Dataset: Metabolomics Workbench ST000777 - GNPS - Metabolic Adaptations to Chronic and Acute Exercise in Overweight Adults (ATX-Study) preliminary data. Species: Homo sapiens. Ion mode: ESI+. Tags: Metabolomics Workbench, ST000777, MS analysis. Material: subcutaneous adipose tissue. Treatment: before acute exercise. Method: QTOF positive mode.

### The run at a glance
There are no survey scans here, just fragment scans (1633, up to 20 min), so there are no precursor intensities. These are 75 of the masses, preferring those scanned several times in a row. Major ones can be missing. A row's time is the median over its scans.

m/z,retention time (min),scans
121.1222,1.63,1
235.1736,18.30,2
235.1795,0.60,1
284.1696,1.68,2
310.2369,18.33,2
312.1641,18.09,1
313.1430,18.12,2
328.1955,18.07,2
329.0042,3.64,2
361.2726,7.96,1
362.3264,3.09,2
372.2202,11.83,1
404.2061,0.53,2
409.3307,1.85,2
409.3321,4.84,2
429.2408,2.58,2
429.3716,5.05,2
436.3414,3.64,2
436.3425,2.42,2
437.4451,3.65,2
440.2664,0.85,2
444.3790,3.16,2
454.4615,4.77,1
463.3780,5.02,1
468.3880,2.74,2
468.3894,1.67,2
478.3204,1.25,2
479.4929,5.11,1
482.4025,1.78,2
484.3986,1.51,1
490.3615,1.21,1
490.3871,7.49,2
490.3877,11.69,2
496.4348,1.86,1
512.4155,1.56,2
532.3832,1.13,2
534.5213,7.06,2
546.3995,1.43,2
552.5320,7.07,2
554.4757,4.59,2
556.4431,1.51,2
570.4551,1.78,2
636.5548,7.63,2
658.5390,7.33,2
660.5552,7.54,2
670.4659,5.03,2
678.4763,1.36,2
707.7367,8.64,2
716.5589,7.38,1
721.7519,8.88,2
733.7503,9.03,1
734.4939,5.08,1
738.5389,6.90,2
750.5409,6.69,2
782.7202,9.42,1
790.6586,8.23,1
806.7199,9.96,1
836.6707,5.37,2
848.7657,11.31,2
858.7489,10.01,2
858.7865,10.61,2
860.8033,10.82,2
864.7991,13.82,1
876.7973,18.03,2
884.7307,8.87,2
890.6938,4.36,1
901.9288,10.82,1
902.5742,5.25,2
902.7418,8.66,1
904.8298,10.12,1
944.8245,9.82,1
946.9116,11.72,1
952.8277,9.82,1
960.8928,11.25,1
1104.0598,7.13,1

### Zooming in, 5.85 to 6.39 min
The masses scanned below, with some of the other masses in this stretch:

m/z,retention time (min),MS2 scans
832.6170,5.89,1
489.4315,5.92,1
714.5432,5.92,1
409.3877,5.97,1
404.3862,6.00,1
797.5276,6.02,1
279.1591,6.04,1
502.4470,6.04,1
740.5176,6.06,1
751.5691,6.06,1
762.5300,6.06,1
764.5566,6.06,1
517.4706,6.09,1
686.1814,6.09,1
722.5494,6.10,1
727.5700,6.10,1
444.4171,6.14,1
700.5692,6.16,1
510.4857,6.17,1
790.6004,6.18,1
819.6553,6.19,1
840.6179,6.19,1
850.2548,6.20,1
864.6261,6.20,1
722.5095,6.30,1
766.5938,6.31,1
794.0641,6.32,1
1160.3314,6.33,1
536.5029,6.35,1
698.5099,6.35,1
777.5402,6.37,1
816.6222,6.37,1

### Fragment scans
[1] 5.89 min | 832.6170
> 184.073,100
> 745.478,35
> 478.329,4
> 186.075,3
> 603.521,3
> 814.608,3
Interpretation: The ion is best explained as C49H87NO7P+.
Fragment ions: 184.073 = C5H15NO4P+

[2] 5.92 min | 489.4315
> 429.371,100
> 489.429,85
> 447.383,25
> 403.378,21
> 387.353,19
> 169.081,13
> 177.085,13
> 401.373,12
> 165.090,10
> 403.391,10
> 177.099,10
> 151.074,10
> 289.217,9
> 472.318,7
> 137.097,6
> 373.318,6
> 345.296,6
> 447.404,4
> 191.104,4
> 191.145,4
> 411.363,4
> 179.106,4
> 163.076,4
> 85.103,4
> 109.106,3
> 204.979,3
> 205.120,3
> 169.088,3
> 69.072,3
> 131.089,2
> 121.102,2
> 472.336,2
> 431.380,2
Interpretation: By mass alone: 137.097 C9H13O+. Formula candidates: C32H57O3+ 0.15. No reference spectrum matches.

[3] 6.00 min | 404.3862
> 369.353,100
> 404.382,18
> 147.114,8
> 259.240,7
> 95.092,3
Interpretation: Composition C27H50NO+; not identified further. (p = 0.98).
Fragment ions: 369.353 = C27H45+ loss of H2O + NH3

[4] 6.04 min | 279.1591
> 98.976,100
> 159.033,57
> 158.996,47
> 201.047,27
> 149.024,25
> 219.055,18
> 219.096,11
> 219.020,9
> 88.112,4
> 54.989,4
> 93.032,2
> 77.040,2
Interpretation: Likely calcium adduct ion: CaC10H27N2O4+. (p = 0.73)

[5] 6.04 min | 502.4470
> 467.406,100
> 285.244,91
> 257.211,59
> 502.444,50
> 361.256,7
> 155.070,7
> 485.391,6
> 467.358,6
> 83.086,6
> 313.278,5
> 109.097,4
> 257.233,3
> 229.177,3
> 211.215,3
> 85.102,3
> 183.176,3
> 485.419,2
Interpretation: diacylglycerol; DG 12:0_14:0; C29H56O5; [M+NH4]+.
Fragment ions: 83.086 = C6H11+ | 155.070 = C8H11O3+ | 257.211 = C15H29O3+ | 285.244 = C17H33O3+ | 502.444 = C29H60NO5+ (precursor)

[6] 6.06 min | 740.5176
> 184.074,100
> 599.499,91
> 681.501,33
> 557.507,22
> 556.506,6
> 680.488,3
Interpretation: Composition C41H75NO8P+; not identified further. (p = 0.99). Class: Glycerophospholipids.
Fragment ions: 184.074 = C5H15NO4P+ | 557.507 = C34H70O3P+

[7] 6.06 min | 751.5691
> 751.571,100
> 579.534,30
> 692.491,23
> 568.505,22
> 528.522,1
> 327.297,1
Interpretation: Ion formula probably C41H81N2NaO6P+.

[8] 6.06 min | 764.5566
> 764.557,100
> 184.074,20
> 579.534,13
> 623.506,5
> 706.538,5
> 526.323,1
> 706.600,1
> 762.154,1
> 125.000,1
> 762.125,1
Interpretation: Level 3: PC O-36:6 | C44H78NO7P | [M+H]+.
Fragment ions: 184.074 = C5H15NO4P+ | 579.534 = C37H71O4+ | 623.506 = C41H67O4+ | 764.557 = C44H79NO7P+ (precursor)

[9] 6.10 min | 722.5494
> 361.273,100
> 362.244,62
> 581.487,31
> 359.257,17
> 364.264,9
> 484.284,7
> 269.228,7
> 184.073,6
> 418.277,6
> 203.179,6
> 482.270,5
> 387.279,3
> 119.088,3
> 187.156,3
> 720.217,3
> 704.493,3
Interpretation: A weak lead: HexCer 34:1;O2, C40H77NO8, [M+Na]+. This ion alone may not settle the call. (p = 0.67).
Fragment ions: 203.179 = C15H23+ | 364.264 = C25H34NO+ | 418.277 = C19H41NNaO7+ | 482.270 = C23H41NNaO8+

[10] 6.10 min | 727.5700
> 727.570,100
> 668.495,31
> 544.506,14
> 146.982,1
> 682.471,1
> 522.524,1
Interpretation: Composition C39H81N2NaO6P+; not identified further. This scan alone may not settle the call.

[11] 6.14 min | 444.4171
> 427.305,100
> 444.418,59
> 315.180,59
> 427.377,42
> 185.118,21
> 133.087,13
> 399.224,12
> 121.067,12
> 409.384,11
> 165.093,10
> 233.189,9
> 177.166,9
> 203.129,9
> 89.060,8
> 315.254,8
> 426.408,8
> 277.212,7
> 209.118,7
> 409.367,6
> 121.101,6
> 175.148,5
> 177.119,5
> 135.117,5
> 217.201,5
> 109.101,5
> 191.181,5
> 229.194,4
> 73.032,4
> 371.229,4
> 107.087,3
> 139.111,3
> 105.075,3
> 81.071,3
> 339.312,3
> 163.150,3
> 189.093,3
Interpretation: By mass alone: 135.117 C10H15+, 121.101 C9H13+, 89.060 C4H9O2+. No formula scored well. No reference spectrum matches.

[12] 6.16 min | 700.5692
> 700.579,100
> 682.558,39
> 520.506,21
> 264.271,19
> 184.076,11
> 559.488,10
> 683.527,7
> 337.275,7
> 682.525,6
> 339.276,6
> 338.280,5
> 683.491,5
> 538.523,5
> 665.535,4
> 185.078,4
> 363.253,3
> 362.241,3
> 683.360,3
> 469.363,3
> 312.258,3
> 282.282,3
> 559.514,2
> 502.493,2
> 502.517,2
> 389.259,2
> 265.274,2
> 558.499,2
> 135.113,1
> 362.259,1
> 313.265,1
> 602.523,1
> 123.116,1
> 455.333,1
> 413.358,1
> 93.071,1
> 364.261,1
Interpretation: Comes out with scan 9, and together they fit one molecule, C40H77NO8, as [M+Na]+ there and [M+H]+ here. Without that clue: Losses from the precursor: H2O to 682.558, H2O + NH3 to 665.535, C6H12O6 to 520.506. No formula scored well. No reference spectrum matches.

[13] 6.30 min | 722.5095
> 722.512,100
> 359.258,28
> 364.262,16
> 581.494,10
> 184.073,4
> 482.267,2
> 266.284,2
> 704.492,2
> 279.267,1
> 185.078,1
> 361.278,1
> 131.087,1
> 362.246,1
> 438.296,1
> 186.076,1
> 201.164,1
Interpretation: Composition C41H73NO7P+; not identified further. (p = 1.00). Class: Glycerophospholipids.
Fragment ions: 184.073 = C5H15NO4P+ | 266.284 = C18H36N+ | 279.267 = C19H35O+ | 359.258 = C23H35O3+ | 482.267 = C25H41NO6P+ | 581.494 = C39H65O3+ | 722.512 = C41H73NO7P+ (precursor)

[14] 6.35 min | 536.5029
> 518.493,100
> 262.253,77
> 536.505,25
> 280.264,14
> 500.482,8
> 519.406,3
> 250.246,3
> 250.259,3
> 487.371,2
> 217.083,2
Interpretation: Ion C34H66NO3+, likely [M+H]+ of C34H65NO3; structure open. (p = 1.00).
Fragment ions: 262.253 = C18H32N+ | 280.264 = C18H34NO+ | 500.482 = C34H62NO+ loss of 2 H2O | 518.493 = C34H64NO2+ loss of H2O | 536.505 = C34H66NO3+ (precursor)

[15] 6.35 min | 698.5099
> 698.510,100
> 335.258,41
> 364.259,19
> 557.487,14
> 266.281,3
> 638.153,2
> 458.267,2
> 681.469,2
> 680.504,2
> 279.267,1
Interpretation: Ion C39H73NO7P+, likely [M+H]+ of C39H72NO7P; structure open. (p = 1.00). Class: Glycerophospholipids.
Fragment ions: 335.258 = C21H35O3+ | 364.259 = C18H39NO4P+ | 458.267 = C23H41NO6P+ | 680.504 = C39H71NO6P+ loss of H2O | 698.510 = C39H73NO7P+ (precursor)

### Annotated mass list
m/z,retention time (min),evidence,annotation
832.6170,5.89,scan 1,C49H87NO7P+
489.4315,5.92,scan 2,unlabelled
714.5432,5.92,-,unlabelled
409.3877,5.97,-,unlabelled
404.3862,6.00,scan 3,C27H50NO+
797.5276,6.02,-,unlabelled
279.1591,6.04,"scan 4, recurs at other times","probably a calcium adduct ion (perhaps background, or a peak's tail)"
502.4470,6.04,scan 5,"DG 12:0_14:0, C29H56O5 [M+NH4]+"
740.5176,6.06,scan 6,C41H75NO8P+
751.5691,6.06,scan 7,tentatively C41H81N2NaO6P+
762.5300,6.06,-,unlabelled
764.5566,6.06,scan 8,"PC O-36:6, C44H78NO7P [M+H]+"
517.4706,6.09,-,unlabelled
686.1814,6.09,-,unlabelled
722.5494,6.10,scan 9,"tentatively HexCer 34:1;O2, C40H77NO8 [M+Na]+"
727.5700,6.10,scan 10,probably C39H81N2NaO6P+
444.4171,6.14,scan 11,unlabelled
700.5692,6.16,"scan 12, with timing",probably [M+H]+ of the molecule that gives 722.5494 (tentatively HexCer 34:1;O2)
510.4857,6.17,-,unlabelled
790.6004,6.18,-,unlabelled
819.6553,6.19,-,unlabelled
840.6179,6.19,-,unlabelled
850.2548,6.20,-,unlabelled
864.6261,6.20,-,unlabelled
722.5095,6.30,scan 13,C41H73NO7P+
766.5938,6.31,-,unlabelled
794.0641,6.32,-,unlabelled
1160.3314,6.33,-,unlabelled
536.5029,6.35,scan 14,probably C34H65NO3 [M+H]+
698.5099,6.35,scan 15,probably C39H72NO7P [M+H]+
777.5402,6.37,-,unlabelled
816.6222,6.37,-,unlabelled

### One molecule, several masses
- At 6.10 min, 2 masses probably come from one molecule, tentatively HexCer 34:1;O2 (C40H77NO8): 722.5494 [M+Na]+ and 700.5692 [M+H]+.